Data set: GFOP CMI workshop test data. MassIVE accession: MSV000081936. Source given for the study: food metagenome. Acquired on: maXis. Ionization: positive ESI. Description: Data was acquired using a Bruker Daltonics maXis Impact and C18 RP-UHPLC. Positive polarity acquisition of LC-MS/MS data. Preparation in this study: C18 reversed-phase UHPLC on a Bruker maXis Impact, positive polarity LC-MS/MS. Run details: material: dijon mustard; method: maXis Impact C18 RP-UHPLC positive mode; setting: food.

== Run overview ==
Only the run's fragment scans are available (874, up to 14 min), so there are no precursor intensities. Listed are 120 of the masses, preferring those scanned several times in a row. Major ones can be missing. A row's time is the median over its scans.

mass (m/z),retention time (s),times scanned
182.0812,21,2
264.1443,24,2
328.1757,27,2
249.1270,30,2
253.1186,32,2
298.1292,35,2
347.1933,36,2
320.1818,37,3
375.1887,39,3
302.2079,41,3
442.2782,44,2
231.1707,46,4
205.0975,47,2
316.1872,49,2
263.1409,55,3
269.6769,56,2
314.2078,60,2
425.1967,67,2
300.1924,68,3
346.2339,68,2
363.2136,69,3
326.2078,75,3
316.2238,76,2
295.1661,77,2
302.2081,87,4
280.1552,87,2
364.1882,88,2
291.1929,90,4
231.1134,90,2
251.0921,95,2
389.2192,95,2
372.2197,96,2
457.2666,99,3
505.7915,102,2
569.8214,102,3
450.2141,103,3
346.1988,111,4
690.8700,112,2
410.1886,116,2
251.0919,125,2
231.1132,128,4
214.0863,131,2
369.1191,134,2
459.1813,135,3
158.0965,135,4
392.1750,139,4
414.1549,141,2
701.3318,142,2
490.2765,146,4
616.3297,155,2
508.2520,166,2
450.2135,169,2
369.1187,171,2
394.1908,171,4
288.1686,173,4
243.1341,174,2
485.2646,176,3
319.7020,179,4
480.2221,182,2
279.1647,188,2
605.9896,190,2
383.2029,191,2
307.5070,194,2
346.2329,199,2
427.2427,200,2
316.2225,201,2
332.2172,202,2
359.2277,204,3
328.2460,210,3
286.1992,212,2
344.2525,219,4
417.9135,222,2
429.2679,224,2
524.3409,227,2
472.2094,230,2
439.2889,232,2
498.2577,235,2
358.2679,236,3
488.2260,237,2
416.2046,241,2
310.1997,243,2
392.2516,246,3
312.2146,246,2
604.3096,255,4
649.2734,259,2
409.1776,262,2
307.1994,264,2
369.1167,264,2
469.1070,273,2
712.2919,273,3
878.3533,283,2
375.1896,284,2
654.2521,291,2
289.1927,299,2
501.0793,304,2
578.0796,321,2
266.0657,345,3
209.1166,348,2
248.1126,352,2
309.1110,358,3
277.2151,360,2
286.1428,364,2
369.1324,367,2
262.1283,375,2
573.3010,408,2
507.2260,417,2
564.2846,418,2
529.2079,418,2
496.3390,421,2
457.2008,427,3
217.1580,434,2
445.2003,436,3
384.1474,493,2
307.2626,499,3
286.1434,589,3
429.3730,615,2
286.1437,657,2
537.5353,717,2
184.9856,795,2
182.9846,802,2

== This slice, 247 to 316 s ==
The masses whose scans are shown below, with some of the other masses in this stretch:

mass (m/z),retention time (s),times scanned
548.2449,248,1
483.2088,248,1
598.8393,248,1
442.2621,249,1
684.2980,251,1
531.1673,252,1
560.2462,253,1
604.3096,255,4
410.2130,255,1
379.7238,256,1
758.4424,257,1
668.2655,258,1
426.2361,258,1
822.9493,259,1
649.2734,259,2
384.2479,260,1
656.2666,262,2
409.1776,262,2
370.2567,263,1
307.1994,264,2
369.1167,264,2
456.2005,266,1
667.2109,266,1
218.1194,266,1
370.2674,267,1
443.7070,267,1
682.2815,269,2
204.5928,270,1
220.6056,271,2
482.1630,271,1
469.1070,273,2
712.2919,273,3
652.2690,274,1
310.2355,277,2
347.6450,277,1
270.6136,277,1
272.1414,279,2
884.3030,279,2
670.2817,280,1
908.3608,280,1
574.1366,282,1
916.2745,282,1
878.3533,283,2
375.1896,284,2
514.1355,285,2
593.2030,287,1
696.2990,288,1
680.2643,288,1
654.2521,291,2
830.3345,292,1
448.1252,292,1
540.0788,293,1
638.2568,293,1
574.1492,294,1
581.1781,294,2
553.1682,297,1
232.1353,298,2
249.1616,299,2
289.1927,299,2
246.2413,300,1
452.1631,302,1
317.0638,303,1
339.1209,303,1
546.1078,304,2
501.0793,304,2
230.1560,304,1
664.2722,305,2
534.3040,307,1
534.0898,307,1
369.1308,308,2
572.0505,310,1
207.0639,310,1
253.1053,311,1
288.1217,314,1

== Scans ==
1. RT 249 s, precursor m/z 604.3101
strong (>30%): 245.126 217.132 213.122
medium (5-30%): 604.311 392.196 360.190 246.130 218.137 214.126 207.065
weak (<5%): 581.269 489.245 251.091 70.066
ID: C33H42N5O6+; most likely C33H41N5O6 as [M+H]+. No structure assigned. Estimated probability 0.98. Class: Polypeptides.
Possible structures for C33H41N5O6 [M+H]+ (probability):
- NC(Cc1ccccc1)C(=O)N1CCCC1C(=O)NC(Cc1ccccc1)C(=O)N1CCCC1C(=O)N1CCCC1C(=O)O (in silico) (17%)
- O=C(NC(Cc1ccccc1)C(=O)NC(Cc1ccccc1)C(=O)N1CCCC1C(=O)N1CCCC1C(=O)O)C1CCCN1 (in silico) (4%)
- none of these (79%)
Peak assignments:
- 604.311 precursor
- 489.245 C28H33N4O4+
- 217.132 C13H17N2O+
- 213.122 C10H17N2O3+
- 70.066 C4H8N+

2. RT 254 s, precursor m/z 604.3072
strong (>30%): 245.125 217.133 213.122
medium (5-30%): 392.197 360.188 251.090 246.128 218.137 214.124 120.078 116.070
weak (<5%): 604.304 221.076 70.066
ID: C33H42N5O6+; most likely C33H41N5O6 as [M+H]+. No structure assigned. Estimated probability 0.99. Class: Polypeptides.
Possible structures for C33H41N5O6 [M+H]+ (probability):
- NC(Cc1ccccc1)C(=O)N1CCCC1C(=O)NC(Cc1ccccc1)C(=O)N1CCCC1C(=O)N1CCCC1C(=O)O (in silico) (17%)
- O=C(NC(Cc1ccccc1)C(=O)NC(Cc1ccccc1)C(=O)N1CCCC1C(=O)N1CCCC1C(=O)O)C1CCCN1 (in silico) (4%)
- none of these (79%)
Peak assignments:
- 217.133 C13H17N2O+
- 213.122 C10H17N2O3+
- 116.070 C5H10NO2+
- 70.066 C4H8N+

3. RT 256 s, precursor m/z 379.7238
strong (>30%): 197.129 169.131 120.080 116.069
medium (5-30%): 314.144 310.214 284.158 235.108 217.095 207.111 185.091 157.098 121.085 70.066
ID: Small ions: 116.069 C5H10NO2+, 70.066 C4H8N+. Often a marker: 70.066 (proline immonium); isomers are possible.

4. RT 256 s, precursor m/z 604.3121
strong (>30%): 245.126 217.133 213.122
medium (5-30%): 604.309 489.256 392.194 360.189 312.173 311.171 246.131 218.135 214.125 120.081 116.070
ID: C33H42N5O6+; most likely C33H41N5O6 as [M+H]+. No structure assigned. Estimated probability 0.97. Class: Polypeptides.
Possible structures for C33H41N5O6 [M+H]+ (probability):
- NC(Cc1ccccc1)C(=O)N1CCCC1C(=O)NC(Cc1ccccc1)C(=O)N1CCCC1C(=O)N1CCCC1C(=O)O (in silico) (17%)
- O=C(NC(Cc1ccccc1)C(=O)NC(Cc1ccccc1)C(=O)N1CCCC1C(=O)N1CCCC1C(=O)O)C1CCCN1 (in silico) (4%)
- none of these (79%)
Peak assignments:
- 604.309 precursor
- 217.133 C13H17N2O+
- 213.122 C10H17N2O3+
- 120.081 C8H10N+
- 116.070 C5H10NO2+

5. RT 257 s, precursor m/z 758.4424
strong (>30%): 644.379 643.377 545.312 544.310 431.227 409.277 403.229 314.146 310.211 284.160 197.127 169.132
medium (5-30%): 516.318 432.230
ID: C38H60N7O9+; most likely C38H59N7O9 as [M+H]+. No structure assigned. Estimated probability 0.97. Class: Polypeptides.
Possible structures for C38H59N7O9 [M+H]+ (probability):
- CC(C)CC(NC(=O)C(NC(=O)C1CCCN1C(=O)C(CO)NC(=O)C(N)Cc1ccccc1)C(C)C)C(=O)NC(C(=O)N1CCCC1C(=O)O)C(C)C (in silico) (13%)
- CCC(C)C(NC(=O)C(NC(=O)C1CCCN1C(=O)C(CO)NC(=O)C(N)Cc1ccccc1)C(C)C)C(=O)NC(C(=O)N1CCCC1C(=O)O)C(C)C (in silico) (4%)
- none of these (83%)

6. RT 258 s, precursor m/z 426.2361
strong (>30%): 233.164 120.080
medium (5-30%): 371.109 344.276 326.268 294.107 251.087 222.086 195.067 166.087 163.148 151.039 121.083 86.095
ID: C24H32N3O4+; most likely C24H31N3O4 as [M+H]+. No structure assigned. Estimated probability 0.94. Class: Polypeptides.
Possible structures for C24H31N3O4 [M+H]+ (probability):
- Phe-Leu-Phe, CC(C)CC(NC(=O)C(N)Cc1ccccc1)C(=O)NC(Cc1ccccc1)C(=O)O (25%)
- Leu-Phe-Phe, CC(C)CC(N)C(=O)NC(Cc1ccccc1)C(=O)NC(Cc1ccccc1)C(=O)O (17%)
- Phe-Ile-Phe, CCC(C)C(NC(=O)C(N)Cc1ccccc1)C(=O)NC(Cc1ccccc1)C(=O)O (6%)
- Phe-Phe-Leu, CC(C)CC(NC(=O)C(Cc1ccccc1)NC(=O)C(N)Cc1ccccc1)C(=O)O (5%)
- none of these (47%)
Peak assignments:
- 233.164 C14H21N2O+
- 222.086 C10H12N3O3+
- 166.087 C9H12NO2+
- 163.148 C12H19+
- 151.039 C8H7O3+
- 120.080 C8H10N+
- 86.095 C5H12N+

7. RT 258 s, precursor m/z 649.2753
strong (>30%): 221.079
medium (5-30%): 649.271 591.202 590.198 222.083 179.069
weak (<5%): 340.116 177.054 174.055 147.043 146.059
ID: Best ion formula, uncertain: C35H41N2O10+. Estimated probability 0.68.
Peak assignments:
- 649.271 precursor
- 590.198 C32H32NO10+ (loss of C3H9N)
- 221.079 C12H13O4+
- 179.069 C10H11O3+
- 147.043 C9H7O2+

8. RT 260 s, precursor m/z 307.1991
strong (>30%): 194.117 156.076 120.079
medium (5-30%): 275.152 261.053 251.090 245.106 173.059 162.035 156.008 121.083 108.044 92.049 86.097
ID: C17H27N2O3+; most likely C17H26N2O3 as [M+H]+. No structure assigned. Estimated probability 0.88. Class: Carboxylic acids and derivatives. A better scan would help confirm this.
Possible structures for C17H26N2O3 [M+H]+ (probability):
- CCOC(=O)C(CC(C)C)NC(=O)C(N)Cc1ccccc1 (in silico) (16%)
- none of these (84%)
Peak assignments:
- 194.117 C11H16NO2+
- 120.079 C8H10N+
- 108.044 C6H6NO+
- 92.049 C6H6N+
- 86.097 C5H12N+

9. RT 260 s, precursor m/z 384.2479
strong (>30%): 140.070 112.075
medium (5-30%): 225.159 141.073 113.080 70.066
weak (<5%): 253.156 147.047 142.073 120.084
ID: C19H34N3O5+; most likely C19H33N3O5 as [M+H]+. No structure assigned. Estimated probability 0.95.
Peak assignments:
- 225.159 C12H21N2O2+
- 140.070 C7H10NO2+
- 112.075 C6H10NO+
- 70.066 C4H8N+

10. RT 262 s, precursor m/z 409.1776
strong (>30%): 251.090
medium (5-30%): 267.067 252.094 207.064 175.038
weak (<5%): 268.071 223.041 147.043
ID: Formula candidates: C23H25N2O5+ 0.08.

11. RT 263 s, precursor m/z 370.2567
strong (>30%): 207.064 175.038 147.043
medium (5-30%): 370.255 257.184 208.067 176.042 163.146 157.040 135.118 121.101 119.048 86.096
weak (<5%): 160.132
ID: Small ions: 135.118 C10H15+, 86.096 C5H12N+.

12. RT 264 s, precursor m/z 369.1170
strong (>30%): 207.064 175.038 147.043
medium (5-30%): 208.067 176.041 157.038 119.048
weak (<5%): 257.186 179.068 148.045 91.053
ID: The ion is C17H21O9+. Estimated probability 1.00. Class: Cinnamic acids and derivatives.
Peak assignments:
- 207.064 C11H11O4+
- 175.038 C10H7O3+
- 147.043 C9H7O2+
- 119.048 C8H7O+

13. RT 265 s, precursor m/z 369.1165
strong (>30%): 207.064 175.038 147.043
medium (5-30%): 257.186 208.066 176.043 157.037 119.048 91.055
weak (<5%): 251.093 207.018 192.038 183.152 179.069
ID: The ion is C17H21O9+. Estimated probability 1.00. Class: Cinnamic acids and derivatives.
Peak assignments:
- 207.064 C11H11O4+
- 179.069 C10H11O3+
- 175.038 C10H7O3+
- 147.043 C9H7O2+
- 119.048 C8H7O+
- 91.055 C7H7+

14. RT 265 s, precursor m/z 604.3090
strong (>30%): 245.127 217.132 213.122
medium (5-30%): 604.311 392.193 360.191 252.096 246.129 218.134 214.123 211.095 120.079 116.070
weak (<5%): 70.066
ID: C33H42N5O6+; most likely C33H41N5O6 as [M+H]+. No structure assigned. Estimated probability 0.98. Class: Polypeptides.
Possible structures for C33H41N5O6 [M+H]+ (probability):
- NC(Cc1ccccc1)C(=O)N1CCCC1C(=O)NC(Cc1ccccc1)C(=O)N1CCCC1C(=O)N1CCCC1C(=O)O (in silico) (17%)
- O=C(NC(Cc1ccccc1)C(=O)NC(Cc1ccccc1)C(=O)N1CCCC1C(=O)N1CCCC1C(=O)O)C1CCCN1 (in silico) (4%)
- none of these (79%)
Peak assignments:
- 604.311 precursor
- 245.127 C14H17N2O2+
- 217.132 C13H17N2O+
- 213.122 C10H17N2O3+
- 120.079 C8H10N+
- 116.070 C5H10NO2+
- 70.066 C4H8N+

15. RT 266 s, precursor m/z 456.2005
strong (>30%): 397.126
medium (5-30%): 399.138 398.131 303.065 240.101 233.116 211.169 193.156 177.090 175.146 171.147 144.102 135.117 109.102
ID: Neutral losses: C3H9N to 397.126. Small ions: 109.102 C8H13+.

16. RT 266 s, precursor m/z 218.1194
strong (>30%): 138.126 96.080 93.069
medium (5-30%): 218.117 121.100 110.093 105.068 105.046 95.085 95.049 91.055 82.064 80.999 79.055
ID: Best ion formula, uncertain: C10H20NO2S+. Estimated probability 0.55.
Peak assignments:
- 138.126 C9H16N+ (loss of CH4O2S)
- 121.100 C9H13+
- 96.080 C6H10N+
- 95.085 C7H11+
- 95.049 C6H7O+
- 93.069 C7H9+
- 91.055 C7H7+
- 82.064 C5H8N+
- 80.999 CH5O2S+
- 79.055 C6H7+

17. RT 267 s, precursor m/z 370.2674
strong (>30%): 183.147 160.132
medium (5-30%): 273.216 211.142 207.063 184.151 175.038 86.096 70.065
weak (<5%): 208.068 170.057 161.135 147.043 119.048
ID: C19H36N3O4+; most likely C19H35N3O4 as [M+H]+. No structure assigned. Estimated probability 0.96. Class: Carboxylic acids and derivatives.
Peak assignments:
- 273.216 C14H29N2O3+ (loss of C5H7NO)
- 211.142 C11H19N2O2+
- 183.147 C10H19N2O+
- 175.038 C10H7O3+
- 160.132 C8H18NO2+
- 147.043 C9H7O2+
- 86.096 C5H12N+
- 70.065 C4H8N+

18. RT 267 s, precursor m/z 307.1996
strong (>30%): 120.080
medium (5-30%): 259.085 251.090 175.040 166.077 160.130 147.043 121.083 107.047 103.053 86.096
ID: C17H27N2O3+; most likely C17H26N2O3 as [M+H]+. No structure assigned. Estimated probability 0.95. Class: Carboxylic acids and derivatives.
Possible structures for C17H26N2O3 [M+H]+ (probability):
- CCOC(=O)C(CC(C)C)NC(=O)C(N)Cc1ccccc1 (in silico) (20%)
- none of these (80%)
Peak assignments:
- 147.043 C9H7O2+
- 120.080 C8H10N+
- 107.047 C2H7N2O3+
- 103.053 C8H7+
- 86.096 C5H12N+

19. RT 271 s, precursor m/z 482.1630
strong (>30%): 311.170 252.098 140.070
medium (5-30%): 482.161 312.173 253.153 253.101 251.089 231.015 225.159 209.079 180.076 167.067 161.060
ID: Unassigned.

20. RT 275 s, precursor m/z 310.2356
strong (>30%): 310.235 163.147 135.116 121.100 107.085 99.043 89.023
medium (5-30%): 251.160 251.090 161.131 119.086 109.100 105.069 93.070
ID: The ion is C18H32NO3+. Estimated probability 1.00.
Peak assignments:
- 310.235 precursor
- 163.147 C12H19+
- 161.131 C12H17+
- 135.116 C10H15+
- 121.100 C9H13+
- 119.086 C9H11+
- 109.100 C8H13+
- 107.085 C8H11+
- 105.069 C8H9+
- 99.043 C5H7O2+
- 93.070 C7H9+
- 89.023 C3H5O3+

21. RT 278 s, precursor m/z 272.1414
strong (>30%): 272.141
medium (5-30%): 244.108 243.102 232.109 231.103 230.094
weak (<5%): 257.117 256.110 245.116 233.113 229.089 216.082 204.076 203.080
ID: Formula candidates: C12H22N3O2S+ 0.19; C15H18N3O2+ 0.08. Neutral losses: C3H6 to 230.094.

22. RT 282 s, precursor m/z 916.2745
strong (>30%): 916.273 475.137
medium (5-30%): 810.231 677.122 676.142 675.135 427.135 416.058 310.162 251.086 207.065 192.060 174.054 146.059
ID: Unassigned.

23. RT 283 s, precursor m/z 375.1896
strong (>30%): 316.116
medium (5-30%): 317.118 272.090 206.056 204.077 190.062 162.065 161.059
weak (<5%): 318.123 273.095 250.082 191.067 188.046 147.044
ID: Formula candidates: C20H27N2O5+ 0.27. Neutral losses: C3H9N to 316.116.

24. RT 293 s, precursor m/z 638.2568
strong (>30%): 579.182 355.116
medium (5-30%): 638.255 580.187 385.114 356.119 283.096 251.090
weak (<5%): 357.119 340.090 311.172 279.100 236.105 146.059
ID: Formula candidates: C34H40NO11+ 0.21. Neutral losses: C3H9N to 579.182.

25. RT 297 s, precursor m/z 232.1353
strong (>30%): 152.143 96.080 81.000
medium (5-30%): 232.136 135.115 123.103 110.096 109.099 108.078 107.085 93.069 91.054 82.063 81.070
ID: C11H22NO2S+; most likely C11H21NO2S as [M+H]+. No structure assigned. Estimated probability 0.90.
Possible structures for C11H21NO2S [M+H]+ (probability):
- Rorifone, CS(=O)(=O)CCCCCCCCCC#N (21%)
- none of these (79%)
Peak assignments:
- 232.136 precursor
- 152.143 C10H18N+ (loss of CH4O2S)
- 135.115 C10H15+
- 110.096 C7H12N+
- 109.099 C8H13+
- 107.085 C8H11+
- 96.080 C6H10N+
- 93.069 C7H9+
- 91.054 C7H7+
- 82.063 C5H8N+
- 81.070 C6H9+
- 81.000 CH5O2S+

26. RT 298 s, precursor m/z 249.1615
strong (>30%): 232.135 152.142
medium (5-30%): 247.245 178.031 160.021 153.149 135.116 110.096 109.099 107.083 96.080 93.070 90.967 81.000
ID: Appears at about the same time as scan 25, and the two masses fit one molecule, C11H21NO2S, as [M+H]+ there and [M+NH4]+ here. The ion is then C11H25N2O2S+.
Possible structures for C11H21NO2S [M+NH4]+ (probability):
- Rorifone, CS(=O)(=O)CCCCCCCCCC#N (45%)
- none of these (55%)
Peak assignments:
- 232.135 C11H22NO2S+ (loss of NH3)
- 152.142 C10H18N+
- 135.116 C10H15+
- 110.096 C7H12N+
- 109.099 C8H13+
- 96.080 C6H10N+
- 93.070 C7H9+
- 81.000 CH5O2S+

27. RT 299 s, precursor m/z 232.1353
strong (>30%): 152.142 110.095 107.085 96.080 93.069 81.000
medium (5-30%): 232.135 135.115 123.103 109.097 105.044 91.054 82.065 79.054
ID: C11H22NO2S+; most likely C11H21NO2S as [M+H]+. No structure assigned. Estimated probability 0.91.
Possible structures for C11H21NO2S [M+H]+ (probability):
- Rorifone, CS(=O)(=O)CCCCCCCCCC#N (21%)
- none of these (79%)
Peak assignments:
- 232.135 precursor
- 152.142 C10H18N+ (loss of CH4O2S)
- 135.115 C10H15+
- 110.095 C7H12N+
- 107.085 C8H11+
- 96.080 C6H10N+
- 93.069 C7H9+
- 91.054 C7H7+
- 82.065 C5H8N+
- 81.000 CH5O2S+
- 79.054 C6H7+

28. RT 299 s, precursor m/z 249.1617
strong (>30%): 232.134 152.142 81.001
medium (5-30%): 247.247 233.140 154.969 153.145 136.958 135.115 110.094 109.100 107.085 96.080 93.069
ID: Elutes with scan 25, and the two masses fit one molecule, C11H21NO2S, as [M+H]+ there and [M+NH4]+ here. That would make the ion C11H25N2O2S+.
Possible structures for C11H21NO2S [M+NH4]+ (probability):
- Rorifone, CS(=O)(=O)CCCCCCCCCC#N (45%)
- none of these (55%)
Peak assignments:
- 232.134 C11H22NO2S+ (loss of NH3)
- 152.142 C10H18N+
- 135.115 C10H15+
- 109.100 C8H13+
- 107.085 C8H11+
- 96.080 C6H10N+
- 93.069 C7H9+
- 81.001 CH5O2S+

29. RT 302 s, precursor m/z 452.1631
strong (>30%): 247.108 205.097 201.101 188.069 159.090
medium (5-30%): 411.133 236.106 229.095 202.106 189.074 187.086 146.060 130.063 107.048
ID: Formula candidates: C24H26N3O4S+ 0.13.

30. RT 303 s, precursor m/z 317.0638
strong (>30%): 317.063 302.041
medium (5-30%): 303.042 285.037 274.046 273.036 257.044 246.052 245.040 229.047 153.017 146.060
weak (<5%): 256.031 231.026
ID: The ion is C16H13O7+. Estimated probability 1.00. Class: Flavonoids.
Peak assignments:
- 317.063 precursor
- 285.037 C15H9O6+ (loss of CH4O)
- 273.036 C14H9O6+ (loss of C2H4O)
- 257.044 C14H9O5+ (loss of C2H4O2)
- 231.026 C12H7O5+ (loss of C4H6O2)
- 229.047 C13H9O4+ (loss of C3H4O3)
- 153.017 C7H5O4+

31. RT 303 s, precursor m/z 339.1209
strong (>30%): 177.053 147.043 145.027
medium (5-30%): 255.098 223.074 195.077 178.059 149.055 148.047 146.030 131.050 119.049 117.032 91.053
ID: Best ion formula, uncertain: C18H20NaO5+. This ion alone may not settle the call. Estimated probability 0.61.
Peak assignments:
- 255.098 C14H16NaO3+ (loss of C4H4O2)
- 195.077 C12H12NaO+
- 131.050 C9H7O+
- 119.049 C8H7O+

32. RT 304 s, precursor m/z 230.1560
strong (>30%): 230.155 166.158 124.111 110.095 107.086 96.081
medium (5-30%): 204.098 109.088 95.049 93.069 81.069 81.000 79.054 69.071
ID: C12H24NOS+; most likely C12H23NOS as [M+H]+. No structure assigned. Estimated probability 0.86.
Peak assignments:
- 230.155 precursor
- 166.158 C11H20N+ (loss of CH4OS)
- 124.111 C8H14N+
- 110.095 C7H12N+
- 107.086 C8H11+
- 96.081 C6H10N+
- 95.049 C6H7O+
- 93.069 C7H9+
- 81.069 C6H9+
- 79.054 C6H7+
- 69.071 C5H9+

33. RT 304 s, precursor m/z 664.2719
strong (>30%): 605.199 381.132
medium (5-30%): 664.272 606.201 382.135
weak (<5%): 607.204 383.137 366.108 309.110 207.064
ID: Formula candidates: C36H42NO11+ 0.08. Neutral losses: C3H9N to 605.199.

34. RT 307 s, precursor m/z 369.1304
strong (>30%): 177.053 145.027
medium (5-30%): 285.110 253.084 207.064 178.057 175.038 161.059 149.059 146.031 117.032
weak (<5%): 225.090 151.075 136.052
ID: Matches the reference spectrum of curcumin. Formula C21H20O6, ion [M+H]+, structure COc1cc(C=CC(=O)CC(=O)C=Cc2ccc(O)c(OC)c2)ccc1O. Compound class: Phenylpropanoids and polyketides > Diarylheptanoids.
Peak assignments:
- 285.110 C17H17O4+ (loss of C4H4O2)
- 253.084 C16H13O3+
- 225.090 C15H13O2+
- 177.053 C10H9O3+ feruloyl acylium
- 161.059 C10H9O2+
- 151.075 C9H11O2+
- 149.059 C9H9O2+
- 145.027 C9H5O2+
- 117.032 C8H5O+

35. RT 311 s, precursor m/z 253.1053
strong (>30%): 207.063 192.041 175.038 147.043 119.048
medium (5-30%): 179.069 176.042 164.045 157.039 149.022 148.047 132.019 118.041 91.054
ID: [M+H]+ of C13H16O5; best candidate, uncertain: ethyl (E)-3-(4-hydroxy-3,5-dimethoxyphenyl)prop-2-enoate, CCOC(=O)C=Cc1cc(OC)c(O)c(OC)c1. Estimated probability 0.62. Class: Cinnamic acids and derivatives.
Possible structures for C13H16O5 [M+H]+ (probability):
- ethyl (E)-3-(4-hydroxy-3,5-dimethoxyphenyl)prop-2-enoate, CCOC(=O)C=Cc1cc(OC)c(O)c(OC)c1 (62%)
- none of these (38%)
Peak assignments:
- 207.063 C11H11O4+ (loss of C2H6O)
- 179.069 C10H11O3+ (loss of C3H6O2)
- 175.038 C10H7O3+
- 149.022 C8H5O3+
- 147.043 C9H7O2+
- 119.048 C8H7O+
- 91.054 C7H7+

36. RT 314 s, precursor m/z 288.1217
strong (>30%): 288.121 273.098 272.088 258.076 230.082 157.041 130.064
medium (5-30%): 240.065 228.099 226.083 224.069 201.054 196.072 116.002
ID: Best ion formula, uncertain: C16H18NO4+. Estimated probability 0.55.
Possible structures for C16H17NO4 [M+H]+ (probability):
- COc1ccc(-c2ccc(N)c(=O)cc2)c(OC)c1OC (14%)
- none of these (86%)
Peak assignments:
- 288.121 precursor
- 272.088 C15H14NO4+ (loss of CH4)
- 258.076 C14H12NO4+ (loss of C2H6)
- 240.065 C14H10NO3+
- 230.082 C13H12NO3+ (loss of C3H6O)
- 226.083 C14H12NO2+ (loss of C2H6O2)
- 224.069 C14H10NO2+
- 201.054 C12H9O3+ (loss of C4H9NO)
- 130.064 C9H8N+

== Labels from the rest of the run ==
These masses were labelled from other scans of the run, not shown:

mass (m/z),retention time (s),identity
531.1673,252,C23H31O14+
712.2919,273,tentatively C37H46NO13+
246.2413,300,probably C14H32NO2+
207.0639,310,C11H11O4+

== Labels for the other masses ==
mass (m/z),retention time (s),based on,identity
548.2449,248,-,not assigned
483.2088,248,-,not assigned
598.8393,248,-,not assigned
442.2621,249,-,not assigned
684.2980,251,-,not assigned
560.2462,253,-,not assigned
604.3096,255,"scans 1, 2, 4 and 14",probably C33H41N5O6 [M+H]+
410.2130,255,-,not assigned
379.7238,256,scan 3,not assigned
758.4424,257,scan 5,probably C38H59N7O9 [M+H]+
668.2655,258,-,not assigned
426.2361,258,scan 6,probably C24H31N3O4 [M+H]+
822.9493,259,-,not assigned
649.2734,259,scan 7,tentatively C35H41N2O10+
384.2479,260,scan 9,probably C19H33N3O5 [M+H]+
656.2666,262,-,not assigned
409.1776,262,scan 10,not assigned
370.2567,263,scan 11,not assigned
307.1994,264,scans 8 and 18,probably C17H26N2O3 [M+H]+
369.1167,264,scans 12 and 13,C17H21O9+
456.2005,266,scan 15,not assigned
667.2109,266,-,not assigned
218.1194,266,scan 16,tentatively C10H20NO2S+
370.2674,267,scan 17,probably C19H35N3O4 [M+H]+
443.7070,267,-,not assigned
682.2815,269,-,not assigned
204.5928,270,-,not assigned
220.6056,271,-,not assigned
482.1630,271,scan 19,not assigned
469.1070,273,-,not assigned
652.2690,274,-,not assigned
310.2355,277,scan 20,C18H32NO3+
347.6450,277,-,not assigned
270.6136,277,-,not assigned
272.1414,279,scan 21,not assigned
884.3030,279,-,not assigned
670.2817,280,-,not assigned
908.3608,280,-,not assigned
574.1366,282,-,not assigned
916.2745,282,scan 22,not assigned
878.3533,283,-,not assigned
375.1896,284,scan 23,not assigned
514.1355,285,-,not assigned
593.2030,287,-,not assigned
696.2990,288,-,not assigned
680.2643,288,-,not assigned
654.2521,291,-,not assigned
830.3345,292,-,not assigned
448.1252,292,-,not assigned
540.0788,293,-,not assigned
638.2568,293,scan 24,not assigned
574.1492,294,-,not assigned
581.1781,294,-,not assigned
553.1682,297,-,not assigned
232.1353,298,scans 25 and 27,probably C11H21NO2S [M+H]+
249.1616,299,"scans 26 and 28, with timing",probably [M+NH4]+ of the molecule that gives 232.1353 (C11H21NO2S)
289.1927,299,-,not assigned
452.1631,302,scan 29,not assigned
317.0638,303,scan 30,C16H13O7+
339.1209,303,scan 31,tentatively C18H20NaO5+
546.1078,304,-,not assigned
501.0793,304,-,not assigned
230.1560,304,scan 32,probably C12H23NOS [M+H]+
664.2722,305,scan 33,not assigned
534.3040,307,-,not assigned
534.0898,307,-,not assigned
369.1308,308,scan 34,"putatively curcumin, C21H20O6 [M+H]+"
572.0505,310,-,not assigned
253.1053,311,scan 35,"tentatively ethyl (E)-3-(4-hydroxy-3,5-dimethoxyphenyl)prop-2-enoate, C13H16O5 [M+H]+"
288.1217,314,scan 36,tentatively C16H18NO4+

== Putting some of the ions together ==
- At 298 s, 2 masses probably come from one molecule, C11H21NO2S: 232.1353 [M+H]+ and 249.1616 [M+NH4]+.